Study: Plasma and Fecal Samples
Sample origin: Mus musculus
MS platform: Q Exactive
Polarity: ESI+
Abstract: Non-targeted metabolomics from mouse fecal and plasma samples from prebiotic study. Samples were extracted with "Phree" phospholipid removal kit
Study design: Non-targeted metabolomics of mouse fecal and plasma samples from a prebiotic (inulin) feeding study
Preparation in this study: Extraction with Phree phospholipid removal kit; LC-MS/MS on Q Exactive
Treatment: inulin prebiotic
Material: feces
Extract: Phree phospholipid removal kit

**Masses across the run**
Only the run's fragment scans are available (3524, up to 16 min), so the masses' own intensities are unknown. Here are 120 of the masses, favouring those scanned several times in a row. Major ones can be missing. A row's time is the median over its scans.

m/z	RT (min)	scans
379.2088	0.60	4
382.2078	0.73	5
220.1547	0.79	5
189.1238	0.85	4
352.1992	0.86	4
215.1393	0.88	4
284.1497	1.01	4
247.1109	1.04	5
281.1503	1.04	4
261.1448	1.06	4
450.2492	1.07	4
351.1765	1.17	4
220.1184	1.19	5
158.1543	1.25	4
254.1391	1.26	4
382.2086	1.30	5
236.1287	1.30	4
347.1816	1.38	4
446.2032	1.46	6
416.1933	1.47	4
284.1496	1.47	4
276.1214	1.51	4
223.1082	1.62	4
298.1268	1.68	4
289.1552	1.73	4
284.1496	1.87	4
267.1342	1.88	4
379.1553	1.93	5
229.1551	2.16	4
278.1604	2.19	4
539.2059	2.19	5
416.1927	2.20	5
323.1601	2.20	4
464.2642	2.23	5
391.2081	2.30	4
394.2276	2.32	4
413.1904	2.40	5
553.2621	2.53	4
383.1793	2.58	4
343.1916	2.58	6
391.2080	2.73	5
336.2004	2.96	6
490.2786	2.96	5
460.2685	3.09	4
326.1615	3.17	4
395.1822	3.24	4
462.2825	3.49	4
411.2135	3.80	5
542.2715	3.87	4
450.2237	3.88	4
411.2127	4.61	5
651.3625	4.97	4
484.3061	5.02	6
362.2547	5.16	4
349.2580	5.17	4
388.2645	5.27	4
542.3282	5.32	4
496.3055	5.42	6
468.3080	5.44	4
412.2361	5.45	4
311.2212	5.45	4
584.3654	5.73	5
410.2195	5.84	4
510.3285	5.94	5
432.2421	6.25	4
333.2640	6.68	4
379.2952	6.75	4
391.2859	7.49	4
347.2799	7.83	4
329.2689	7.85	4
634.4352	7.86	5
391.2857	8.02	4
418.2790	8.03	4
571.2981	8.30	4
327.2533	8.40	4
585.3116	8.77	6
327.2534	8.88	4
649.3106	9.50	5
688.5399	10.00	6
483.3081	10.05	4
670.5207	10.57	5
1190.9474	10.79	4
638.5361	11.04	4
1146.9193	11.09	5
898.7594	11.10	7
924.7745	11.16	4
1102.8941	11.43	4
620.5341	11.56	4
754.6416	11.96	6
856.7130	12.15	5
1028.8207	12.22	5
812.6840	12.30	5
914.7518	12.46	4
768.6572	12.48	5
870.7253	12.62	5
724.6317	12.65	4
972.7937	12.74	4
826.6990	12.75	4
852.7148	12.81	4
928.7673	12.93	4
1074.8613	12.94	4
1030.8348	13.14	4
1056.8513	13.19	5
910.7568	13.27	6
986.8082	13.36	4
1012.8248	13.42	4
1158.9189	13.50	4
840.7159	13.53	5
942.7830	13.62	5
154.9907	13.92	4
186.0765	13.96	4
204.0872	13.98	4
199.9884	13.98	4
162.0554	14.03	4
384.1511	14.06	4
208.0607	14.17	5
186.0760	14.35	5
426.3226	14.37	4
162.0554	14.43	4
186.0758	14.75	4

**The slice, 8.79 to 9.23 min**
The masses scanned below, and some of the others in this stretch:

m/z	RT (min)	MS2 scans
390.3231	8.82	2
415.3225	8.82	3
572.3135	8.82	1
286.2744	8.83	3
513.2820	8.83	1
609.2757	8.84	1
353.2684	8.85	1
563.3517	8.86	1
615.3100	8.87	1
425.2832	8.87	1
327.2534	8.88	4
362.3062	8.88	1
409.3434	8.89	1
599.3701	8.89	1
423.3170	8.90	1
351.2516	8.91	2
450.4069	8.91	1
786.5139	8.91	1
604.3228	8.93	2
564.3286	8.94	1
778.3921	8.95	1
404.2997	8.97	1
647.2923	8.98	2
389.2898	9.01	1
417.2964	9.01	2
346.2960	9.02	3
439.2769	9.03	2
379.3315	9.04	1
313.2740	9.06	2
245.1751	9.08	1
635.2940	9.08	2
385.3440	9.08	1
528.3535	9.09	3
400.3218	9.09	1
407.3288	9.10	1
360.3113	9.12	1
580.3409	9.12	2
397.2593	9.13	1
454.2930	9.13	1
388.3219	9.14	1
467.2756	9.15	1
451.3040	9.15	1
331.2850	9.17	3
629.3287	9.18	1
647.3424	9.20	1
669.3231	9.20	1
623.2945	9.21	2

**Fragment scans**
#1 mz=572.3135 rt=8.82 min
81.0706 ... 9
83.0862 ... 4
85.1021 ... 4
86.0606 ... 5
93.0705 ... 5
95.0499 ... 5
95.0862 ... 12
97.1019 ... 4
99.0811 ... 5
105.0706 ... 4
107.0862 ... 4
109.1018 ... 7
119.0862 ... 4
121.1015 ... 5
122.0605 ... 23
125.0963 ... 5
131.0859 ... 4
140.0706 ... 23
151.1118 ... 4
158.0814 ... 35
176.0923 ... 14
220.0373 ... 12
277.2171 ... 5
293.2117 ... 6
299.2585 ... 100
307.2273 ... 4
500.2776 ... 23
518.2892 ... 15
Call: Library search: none. Formula: undetermined. Low-mass fragments fit 122.0605 C7H8NO+, 121.1015 C9H13+, 109.1018 C8H13+, 95.0862 C7H11+, 95.0499 C6H7O+, 93.0705 C7H9+, 86.0606 C4H8NO+, 81.0706 C6H9+.

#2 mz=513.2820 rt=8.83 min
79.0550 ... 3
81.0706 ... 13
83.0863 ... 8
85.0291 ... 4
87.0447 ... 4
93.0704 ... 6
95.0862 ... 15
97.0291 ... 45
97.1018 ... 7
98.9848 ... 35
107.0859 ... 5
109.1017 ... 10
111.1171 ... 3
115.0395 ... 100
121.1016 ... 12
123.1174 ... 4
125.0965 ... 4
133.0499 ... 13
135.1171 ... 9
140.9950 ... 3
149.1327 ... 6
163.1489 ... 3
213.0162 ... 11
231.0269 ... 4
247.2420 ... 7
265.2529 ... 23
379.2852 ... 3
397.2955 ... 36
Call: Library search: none. Formula candidates: C28H42NaO7+, score 0.19. Low-mass fragments fit 149.1327 C11H17+, 135.1171 C10H15+, 121.1016 C9H13+, 115.0395 C5H7O3+, 109.1017 C8H13+, 107.0859 C8H11+, 97.1018 C7H13+, 97.0291 C5H5O2+, 95.0862 C7H11+, 93.0704 C7H9+, 83.0863 C6H11+, 81.0706 C6H9+.

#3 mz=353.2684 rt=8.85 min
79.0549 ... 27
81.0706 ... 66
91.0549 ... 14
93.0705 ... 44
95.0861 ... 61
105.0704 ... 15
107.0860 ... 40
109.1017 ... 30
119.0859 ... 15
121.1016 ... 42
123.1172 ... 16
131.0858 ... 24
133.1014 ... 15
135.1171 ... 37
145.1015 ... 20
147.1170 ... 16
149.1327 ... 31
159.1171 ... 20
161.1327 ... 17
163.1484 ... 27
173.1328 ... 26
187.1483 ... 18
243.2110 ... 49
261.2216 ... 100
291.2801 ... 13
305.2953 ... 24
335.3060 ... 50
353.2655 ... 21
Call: Tentatively the lipid MG 18:3 (C21H36O4, [M+H]+).
Assigned peaks:
353.2655: C21H37O4+ precursor
261.2216: C18H29O+ (C3H8O3 lost)
243.2110: C18H27+
187.1483: C14H19+
173.1328: C13H17+
163.1484: C12H19+ (C9H18O4 lost)
161.1327: C12H17+ (C9H20O4 lost)
159.1171: C12H15+
149.1327: C11H17+
147.1170: C11H15+
145.1015: C11H13+
135.1171: C10H15+
133.1014: C10H13+
131.0858: C10H11+
123.1172: C9H15+
121.1016: C9H13+
119.0859: C9H11+
109.1017: C8H13+
107.0860: C8H11+
105.0704: C8H9+
95.0861: C7H11+
93.0705: C7H9+
91.0549: C7H7+
81.0706: C6H9+
79.0549: C6H7+

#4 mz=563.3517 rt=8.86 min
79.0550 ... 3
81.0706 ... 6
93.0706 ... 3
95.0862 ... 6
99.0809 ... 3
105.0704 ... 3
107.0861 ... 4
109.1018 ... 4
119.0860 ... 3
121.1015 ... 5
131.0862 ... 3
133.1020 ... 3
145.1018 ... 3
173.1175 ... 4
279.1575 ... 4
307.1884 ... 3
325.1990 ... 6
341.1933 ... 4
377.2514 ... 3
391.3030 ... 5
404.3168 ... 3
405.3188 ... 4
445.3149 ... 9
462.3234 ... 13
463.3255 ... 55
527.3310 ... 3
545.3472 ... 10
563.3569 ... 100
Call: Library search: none. Formula candidates: C31H51N2O5S+, score 0.23. Low-mass fragments fit 145.1018 C11H13+, 121.1015 C9H13+, 119.0860 C9H11+, 109.1018 C8H13+, 107.0861 C8H11+, 105.0704 C8H9+, 99.0809 C6H11O+, 95.0862 C7H11+, 93.0706 C7H9+, 81.0706 C6H9+, 79.0550 C6H7+.

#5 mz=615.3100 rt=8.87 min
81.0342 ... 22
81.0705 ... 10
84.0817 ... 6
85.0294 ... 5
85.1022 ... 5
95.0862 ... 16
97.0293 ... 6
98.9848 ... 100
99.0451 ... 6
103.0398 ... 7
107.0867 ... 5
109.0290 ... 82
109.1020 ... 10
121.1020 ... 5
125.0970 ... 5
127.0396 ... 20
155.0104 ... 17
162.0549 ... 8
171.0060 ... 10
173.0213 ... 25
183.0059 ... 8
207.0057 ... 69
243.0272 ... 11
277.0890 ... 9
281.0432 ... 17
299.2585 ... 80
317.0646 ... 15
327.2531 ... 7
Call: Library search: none. Formula: undetermined. Low-mass fragments fit 127.0396 C6H7O3+, 125.0970 C8H13O+, 121.1020 C9H13+, 109.1020 C8H13+, 109.0290 C6H5O2+, 107.0867 C8H11+, 103.0398 C4H7O3+, 99.0451 C5H7O2+, 97.0293 C5H5O2+, 95.0862 C7H11+, 85.1022 C6H13+, 85.0294 C4H5O2+, 84.0817 C5H10N+, 81.0705 C6H9+, 81.0342 C5H5O+.

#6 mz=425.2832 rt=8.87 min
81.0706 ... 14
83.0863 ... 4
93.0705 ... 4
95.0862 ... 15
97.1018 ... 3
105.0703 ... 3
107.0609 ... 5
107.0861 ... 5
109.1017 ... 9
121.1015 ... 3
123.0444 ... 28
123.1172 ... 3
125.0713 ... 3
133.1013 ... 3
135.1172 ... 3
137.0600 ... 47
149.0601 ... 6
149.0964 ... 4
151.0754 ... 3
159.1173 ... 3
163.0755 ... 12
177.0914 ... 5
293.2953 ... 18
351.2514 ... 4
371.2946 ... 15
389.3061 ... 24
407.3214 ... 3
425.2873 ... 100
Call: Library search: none. Formula: undetermined. Losses from the precursor: HCl to 389.3061. Low-mass fragments fit 159.1173 C12H15+, 135.1172 C10H15+, 133.1013 C10H13+, 125.0713 C6H9N2O+, 123.1172 C9H15+, 123.0444 C7H7O2+, 121.1015 C9H13+, 109.1017 C8H13+, 107.0861 C8H11+, 107.0609 C6H7N2+, 105.0703 C8H9+, 97.1018 C7H13+, 95.0862 C7H11+, 93.0705 C7H9+, 83.0863 C6H11+, 81.0706 C6H9+.

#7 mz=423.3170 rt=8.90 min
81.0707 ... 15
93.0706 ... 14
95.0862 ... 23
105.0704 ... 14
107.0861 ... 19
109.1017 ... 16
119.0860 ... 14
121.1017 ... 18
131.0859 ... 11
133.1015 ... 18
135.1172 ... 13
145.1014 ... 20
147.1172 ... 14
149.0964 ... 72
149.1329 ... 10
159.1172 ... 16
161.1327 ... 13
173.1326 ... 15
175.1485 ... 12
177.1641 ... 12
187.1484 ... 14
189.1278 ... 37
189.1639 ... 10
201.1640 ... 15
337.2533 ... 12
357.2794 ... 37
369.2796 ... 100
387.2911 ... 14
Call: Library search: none. Formula: undetermined. Low-mass fragments fit 173.1326 C13H17+, 161.1327 C12H17+, 159.1172 C12H15+, 149.1329 C11H17+, 147.1172 C11H15+, 145.1014 C11H13+, 135.1172 C10H15+, 133.1015 C10H13+, 131.0859 C10H11+, 121.1017 C9H13+, 119.0860 C9H11+, 109.1017 C8H13+, 107.0861 C8H11+, 105.0704 C8H9+, 95.0862 C7H11+, 93.0706 C7H9+, 81.0707 C6H9+.

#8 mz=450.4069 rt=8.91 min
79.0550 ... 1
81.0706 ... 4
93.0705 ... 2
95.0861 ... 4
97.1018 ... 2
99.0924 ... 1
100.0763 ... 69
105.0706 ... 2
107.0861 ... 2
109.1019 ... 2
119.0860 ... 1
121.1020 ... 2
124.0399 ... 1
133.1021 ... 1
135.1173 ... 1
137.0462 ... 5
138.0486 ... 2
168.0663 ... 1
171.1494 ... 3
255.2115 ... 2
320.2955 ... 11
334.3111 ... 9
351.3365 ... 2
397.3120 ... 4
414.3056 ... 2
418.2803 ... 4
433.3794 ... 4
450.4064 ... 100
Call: C27H52N3O2+; most likely C27H51N3O2 as [M+H]+. No structure assigned.
Structure candidates for C27H51N3O2 [M+H]+, most likely first:
8% CCCCCC=CCC=CCCCCCCCC(=O)NCCCCNCCCNC(C)=O (in silico)
92% something else
Assigned peaks:
450.4064: C27H52N3O2+ precursor
433.3794: C27H49N2O2+ (NH3 lost)
334.3111: C22H40NO+ (C5H12N2O lost)
320.2955: C21H38NO+ (C6H14N2O lost)
171.1494: C9H19N2O+
100.0763: C5H10NO+
95.0861: C7H11+
81.0706: C6H9+

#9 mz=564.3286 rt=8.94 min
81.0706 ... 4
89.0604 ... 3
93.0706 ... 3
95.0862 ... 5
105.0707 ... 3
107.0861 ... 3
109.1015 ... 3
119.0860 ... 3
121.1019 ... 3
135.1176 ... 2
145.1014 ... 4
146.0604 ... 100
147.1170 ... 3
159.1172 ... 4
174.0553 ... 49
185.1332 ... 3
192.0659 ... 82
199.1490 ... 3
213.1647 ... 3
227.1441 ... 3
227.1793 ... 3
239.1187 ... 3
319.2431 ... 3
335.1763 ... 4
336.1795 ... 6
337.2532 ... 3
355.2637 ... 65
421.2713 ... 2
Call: C34H46NO6+; most likely C34H45NO6 as [M+H]+. No structure assigned. Likely class: Steroids and steroid derivatives.
Structure candidates for C34H45NO6 [M+H]+, most likely first:
14% CC(CCC(=O)O)C1CCC2C3C(=O)CC4CC(OC(=O)CC5C(=O)Nc6ccccc65)CCC4(C)C3CCC12C (in silico)
5% CC(CCC(=O)O)C1CCC2C3CCC4CC(OC(=O)CC5C(=O)Nc6ccccc65)CCC4(C)C3CC(=O)C12C (in silico)
81% something else
Assigned peaks:
355.2637: C24H35O2+
192.0659: C10H10NO3+
174.0553: C10H8NO2+
146.0604: C9H8NO+
145.1014: C11H13+
95.0862: C7H11+
81.0706: C6H9+

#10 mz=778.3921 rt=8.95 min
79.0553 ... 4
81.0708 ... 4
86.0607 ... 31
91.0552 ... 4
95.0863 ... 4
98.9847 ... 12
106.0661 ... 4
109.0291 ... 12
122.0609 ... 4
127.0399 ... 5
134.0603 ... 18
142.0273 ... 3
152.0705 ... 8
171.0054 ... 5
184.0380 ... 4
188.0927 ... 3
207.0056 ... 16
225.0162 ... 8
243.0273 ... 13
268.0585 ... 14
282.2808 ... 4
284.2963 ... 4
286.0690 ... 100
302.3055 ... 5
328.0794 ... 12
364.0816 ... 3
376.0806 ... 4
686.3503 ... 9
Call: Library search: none. Formula: undetermined. Low-mass fragments fit 127.0399 C6H7O3+, 109.0291 C6H5O2+, 86.0607 C4H8NO+.

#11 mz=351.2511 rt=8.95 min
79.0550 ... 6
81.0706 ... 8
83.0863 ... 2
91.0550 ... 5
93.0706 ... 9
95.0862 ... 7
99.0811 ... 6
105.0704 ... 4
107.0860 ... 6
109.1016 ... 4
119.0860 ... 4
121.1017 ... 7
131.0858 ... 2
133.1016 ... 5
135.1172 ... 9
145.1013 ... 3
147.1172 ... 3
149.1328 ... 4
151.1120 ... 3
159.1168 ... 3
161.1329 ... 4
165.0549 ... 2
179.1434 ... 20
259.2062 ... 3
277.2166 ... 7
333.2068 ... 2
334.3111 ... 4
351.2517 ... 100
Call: The ion is C21H35O4+.
Assigned peaks:
351.2517: C21H35O4+ precursor
277.2166: C18H29O2+ (C3H6O2 lost)
259.2062: C18H27O+ (C3H8O3 lost)
179.1434: C12H19O+ (C9H16O3 lost)
165.0549: C9H9O3+ (C12H26O lost)
161.1329: C12H17+ (C9H18O4 lost)
159.1168: C12H15+ (C9H20O4 lost)
151.1120: C10H15O+
149.1328: C11H17+
147.1172: C11H15+
145.1013: C11H13+
135.1172: C10H15+
133.1016: C10H13+
131.0858: C10H11+
121.1017: C9H13+
119.0860: C9H11+
109.1016: C8H13+
107.0860: C8H11+
105.0704: C8H9+
99.0811: C6H11O+
95.0862: C7H11+
93.0706: C7H9+
91.0550: C7H7+
83.0863: C6H11+
81.0706: C6H9+
79.0550: C6H7+

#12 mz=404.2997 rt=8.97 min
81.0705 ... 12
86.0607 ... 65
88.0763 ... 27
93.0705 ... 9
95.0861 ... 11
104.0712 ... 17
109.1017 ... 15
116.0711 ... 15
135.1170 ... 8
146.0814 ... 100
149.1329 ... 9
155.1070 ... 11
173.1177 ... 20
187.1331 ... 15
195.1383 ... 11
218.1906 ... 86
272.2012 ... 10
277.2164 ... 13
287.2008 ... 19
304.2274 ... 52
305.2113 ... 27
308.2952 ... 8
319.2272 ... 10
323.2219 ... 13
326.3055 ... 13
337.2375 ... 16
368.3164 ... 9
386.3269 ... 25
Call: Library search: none. Formula candidates: C21H42NO6+, score 0.37. Low-mass fragments fit 149.1329 C11H17+, 146.0814 C6H12NO3+, 135.1170 C10H15+, 116.0711 C5H10NO2+, 109.1017 C8H13+, 104.0712 C4H10NO2+, 95.0861 C7H11+, 93.0705 C7H9+, 88.0763 C4H10NO+, 86.0607 C4H8NO+, 81.0705 C6H9+.

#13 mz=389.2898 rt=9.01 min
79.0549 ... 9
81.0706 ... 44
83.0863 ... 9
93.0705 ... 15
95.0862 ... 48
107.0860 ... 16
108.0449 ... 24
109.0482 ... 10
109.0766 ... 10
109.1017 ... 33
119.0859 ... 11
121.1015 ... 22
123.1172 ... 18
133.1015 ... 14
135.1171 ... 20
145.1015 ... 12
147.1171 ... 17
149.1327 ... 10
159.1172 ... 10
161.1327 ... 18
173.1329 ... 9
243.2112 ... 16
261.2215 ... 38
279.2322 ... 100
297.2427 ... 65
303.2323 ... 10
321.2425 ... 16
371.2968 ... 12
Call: C21H41O6+; most likely C21H40O6 as [M+H]+. No structure assigned.
Assigned peaks:
321.2425: C20H33O3+
303.2323: C20H31O2+
297.2427: C18H33O3+ (C3H8O3 lost)
279.2322: C18H31O2+
261.2215: C18H29O+
243.2112: C18H27+
173.1329: C13H17+
161.1327: C12H17+
159.1172: C12H15+
149.1327: C11H17+
147.1171: C11H15+
145.1015: C11H13+
135.1171: C10H15+
133.1015: C10H13+
123.1172: C9H15+
121.1015: C9H13+
119.0859: C9H11+
109.1017: C8H13+
107.0860: C8H11+
95.0862: C7H11+
93.0705: C7H9+
83.0863: C6H11+
81.0706: C6H9+
79.0549: C6H7+

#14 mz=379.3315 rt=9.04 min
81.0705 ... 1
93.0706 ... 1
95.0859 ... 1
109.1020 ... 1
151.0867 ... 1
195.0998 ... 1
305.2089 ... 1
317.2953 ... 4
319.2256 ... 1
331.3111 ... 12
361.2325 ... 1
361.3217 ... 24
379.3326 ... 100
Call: The ion is C23H43N2O2+.
Assigned peaks:
379.3326: C23H43N2O2+ precursor
361.3217: C23H41N2O+ (H2O lost)
331.3111: C22H39N2+ (CH4O2 lost)
317.2953: C21H37N2+ (C2H6O2 lost)

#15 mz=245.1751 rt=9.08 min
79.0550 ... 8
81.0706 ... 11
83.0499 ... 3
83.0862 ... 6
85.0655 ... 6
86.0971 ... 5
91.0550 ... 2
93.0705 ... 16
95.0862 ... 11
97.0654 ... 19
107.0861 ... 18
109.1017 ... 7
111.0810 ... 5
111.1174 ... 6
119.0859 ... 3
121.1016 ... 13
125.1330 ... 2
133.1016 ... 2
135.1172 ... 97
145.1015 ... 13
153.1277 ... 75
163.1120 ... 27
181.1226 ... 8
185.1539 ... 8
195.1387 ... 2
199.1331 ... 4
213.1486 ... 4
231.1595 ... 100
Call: C13H25O4+; most likely C13H24O4 as [M+H]+. No structure assigned. Likely class: Fatty Acyls.
Structure candidates for C13H24O4 [M+H]+, most likely first:
14% Dimethyl undecanedioate, COC(=O)CCCCCCCCCC(=O)OC
4% 12-methoxy-12-oxododecanoic acid, COC(=O)CCCCCCCCCCC(=O)O
82% something else
Assigned peaks:
231.1595: C12H23O4+ (CH2 lost)
185.1539: C11H21O2+ (C2H4O2 lost)
181.1226: C11H17O2+
163.1120: C11H15O+
153.1277: C10H17O+ (C3H8O3 lost)
145.1015: C11H13+
135.1172: C10H15+
121.1016: C9H13+
111.1174: C8H15+ (C5H10O4 lost)
111.0810: C7H11O+ (C6H14O3 lost)
109.1017: C8H13+ (C5H12O4 lost)
107.0861: C8H11+
97.0654: C6H9O+ (C7H16O3 lost)
95.0862: C7H11+ (C6H14O4 lost)
93.0705: C7H9+
85.0655: C5H9O+ (C8H16O3 lost)
83.0862: C6H11+ (C7H14O4 lost)
81.0706: C6H9+ (C7H16O4 lost)
79.0550: C6H7+

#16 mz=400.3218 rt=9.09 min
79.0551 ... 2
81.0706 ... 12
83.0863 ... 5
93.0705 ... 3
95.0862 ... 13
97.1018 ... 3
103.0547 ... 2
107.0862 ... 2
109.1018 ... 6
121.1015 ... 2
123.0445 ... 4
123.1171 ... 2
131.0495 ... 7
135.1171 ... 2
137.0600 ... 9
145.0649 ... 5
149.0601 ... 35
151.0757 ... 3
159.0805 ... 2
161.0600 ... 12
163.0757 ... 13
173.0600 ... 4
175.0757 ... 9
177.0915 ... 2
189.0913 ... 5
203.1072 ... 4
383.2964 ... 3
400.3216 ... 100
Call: Formula only (level 4): C26H41NO2, [M+H]+.
Assigned peaks:
400.3216: C26H42NO2+ precursor
383.2964: C26H39O2+ (NH3 lost)
203.1072: C13H15O2+ (C13H27N lost)
189.0913: C12H13O2+
177.0915: C11H13O2+
175.0757: C11H11O2+
173.0600: C11H9O2+
163.0757: C10H11O2+
161.0600: C10H9O2+
159.0805: C11H11O+
151.0757: C9H11O2+
149.0601: C9H9O2+
145.0649: C10H9O+
137.0600: C8H9O2+
135.1171: C10H15+
131.0495: C9H7O+
123.1171: C9H15+
123.0445: C7H7O2+
121.1015: C9H13+
109.1018: C8H13+
107.0862: C8H11+
103.0547: C8H7+
97.1018: C7H13+
95.0862: C7H11+
93.0705: C7H9+
83.0863: C6H11+
81.0706: C6H9+
79.0551: C6H7+

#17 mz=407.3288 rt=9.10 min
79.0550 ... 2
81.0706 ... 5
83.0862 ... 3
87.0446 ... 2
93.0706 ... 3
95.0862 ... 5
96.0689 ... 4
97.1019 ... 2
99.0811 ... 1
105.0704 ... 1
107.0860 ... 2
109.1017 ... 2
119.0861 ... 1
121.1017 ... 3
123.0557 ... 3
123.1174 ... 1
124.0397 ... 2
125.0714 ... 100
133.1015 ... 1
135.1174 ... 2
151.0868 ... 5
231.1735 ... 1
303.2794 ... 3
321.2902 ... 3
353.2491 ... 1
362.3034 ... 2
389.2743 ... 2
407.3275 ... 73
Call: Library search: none. Formula candidates: C24H43N2O3+, score 0.22. Low-mass fragments fit 125.0714 C6H9N2O+.

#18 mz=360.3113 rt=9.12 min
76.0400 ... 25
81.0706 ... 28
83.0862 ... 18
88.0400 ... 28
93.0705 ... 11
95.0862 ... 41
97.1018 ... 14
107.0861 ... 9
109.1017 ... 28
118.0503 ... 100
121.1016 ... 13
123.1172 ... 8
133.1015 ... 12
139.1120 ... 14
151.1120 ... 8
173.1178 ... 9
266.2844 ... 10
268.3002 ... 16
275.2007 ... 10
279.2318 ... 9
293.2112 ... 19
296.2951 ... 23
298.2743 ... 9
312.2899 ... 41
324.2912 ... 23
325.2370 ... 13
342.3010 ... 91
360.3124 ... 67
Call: C20H42NO4+; most likely C20H41NO4 as [M+H]+. No structure assigned.
Assigned peaks:
360.3124: C20H42NO4+ precursor
342.3010: C20H40NO3+ (H2O lost)
324.2912: C20H38NO2+ (2 H2O lost)
312.2899: C19H38NO2+ (CH4O2 lost)
298.2743: C18H36NO2+ (C2H6O2 lost)
296.2951: C19H38NO+ (CH2O2 + H2O lost)
279.2318: C18H31O2+
268.3002: C18H38N+ (C2H4O4 lost)
266.2844: C18H36N+ (C2H6O4 lost)
173.1178: C9H17O3+ (C11H25NO lost)
151.1120: C10H15O+
139.1120: C9H15O+
133.1015: C10H13+
123.1172: C9H15+
121.1016: C9H13+
118.0503: C4H8NO3+
109.1017: C8H13+
107.0861: C8H11+
97.1018: C7H13+
95.0862: C7H11+
93.0705: C7H9+
88.0400: C3H6NO2+
83.0862: C6H11+
81.0706: C6H9+
76.0400: C2H6NO2+

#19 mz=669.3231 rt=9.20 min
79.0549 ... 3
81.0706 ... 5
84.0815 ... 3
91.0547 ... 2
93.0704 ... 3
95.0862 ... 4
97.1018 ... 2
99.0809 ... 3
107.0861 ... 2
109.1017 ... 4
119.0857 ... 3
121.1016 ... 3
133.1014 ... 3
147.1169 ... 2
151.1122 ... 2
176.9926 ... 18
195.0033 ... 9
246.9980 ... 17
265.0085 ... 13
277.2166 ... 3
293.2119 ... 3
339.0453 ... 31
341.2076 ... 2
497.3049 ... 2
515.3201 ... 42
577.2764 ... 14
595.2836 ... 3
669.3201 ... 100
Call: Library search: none. Formula: undetermined. Low-mass fragments fit 151.1122 C10H15O+, 147.1169 C11H15+, 133.1014 C10H13+, 121.1016 C9H13+, 119.0857 C9H11+, 109.1017 C8H13+, 107.0861 C8H11+, 99.0809 C6H11O+, 97.1018 C7H13+, 95.0862 C7H11+, 93.0704 C7H9+, 91.0547 C7H7+, 84.0815 C5H10N+, 81.0706 C6H9+, 79.0549 C6H7+.

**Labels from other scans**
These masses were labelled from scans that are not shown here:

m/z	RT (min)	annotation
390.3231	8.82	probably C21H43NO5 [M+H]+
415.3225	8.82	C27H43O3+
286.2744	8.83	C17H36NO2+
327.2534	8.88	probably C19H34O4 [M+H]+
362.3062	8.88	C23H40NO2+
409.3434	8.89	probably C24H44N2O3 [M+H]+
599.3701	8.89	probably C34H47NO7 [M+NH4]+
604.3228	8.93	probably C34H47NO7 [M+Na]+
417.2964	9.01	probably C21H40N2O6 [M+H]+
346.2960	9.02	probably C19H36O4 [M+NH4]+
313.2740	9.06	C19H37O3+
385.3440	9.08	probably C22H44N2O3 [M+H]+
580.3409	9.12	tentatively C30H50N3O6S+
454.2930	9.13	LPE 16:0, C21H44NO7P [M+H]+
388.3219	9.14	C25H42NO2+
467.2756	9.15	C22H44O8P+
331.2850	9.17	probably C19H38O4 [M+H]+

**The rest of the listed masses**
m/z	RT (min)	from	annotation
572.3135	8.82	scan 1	unassigned
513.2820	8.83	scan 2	unassigned
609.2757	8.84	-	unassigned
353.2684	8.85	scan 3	tentatively MG 18:3, C21H36O4 [M+H]+
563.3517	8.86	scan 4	unassigned
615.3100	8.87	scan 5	unassigned
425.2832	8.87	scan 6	unassigned
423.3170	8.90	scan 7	unassigned
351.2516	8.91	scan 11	C21H35O4+
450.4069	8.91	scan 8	probably C27H51N3O2 [M+H]+
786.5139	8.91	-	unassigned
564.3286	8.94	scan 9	probably C34H45NO6 [M+H]+
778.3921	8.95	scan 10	unassigned
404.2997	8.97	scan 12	unassigned
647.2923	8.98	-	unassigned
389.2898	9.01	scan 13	probably C21H40O6 [M+H]+
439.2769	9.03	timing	probably [M+Na]+ of the molecule that gives 417.2964 (C21H40N2O6)
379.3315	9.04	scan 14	C23H43N2O2+
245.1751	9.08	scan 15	probably C13H24O4 [M+H]+
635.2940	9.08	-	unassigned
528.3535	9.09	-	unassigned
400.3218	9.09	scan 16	probably C26H41NO2 [M+H]+
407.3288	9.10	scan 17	unassigned
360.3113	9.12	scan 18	probably C20H41NO4 [M+H]+
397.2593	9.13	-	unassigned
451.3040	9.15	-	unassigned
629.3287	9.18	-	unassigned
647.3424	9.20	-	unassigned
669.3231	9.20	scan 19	unassigned
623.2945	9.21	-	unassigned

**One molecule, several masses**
- At 9.01 min, 2 masses probably come from one molecule, C21H40N2O6: 417.2964 [M+H]+ and 439.2769 [M+Na]+.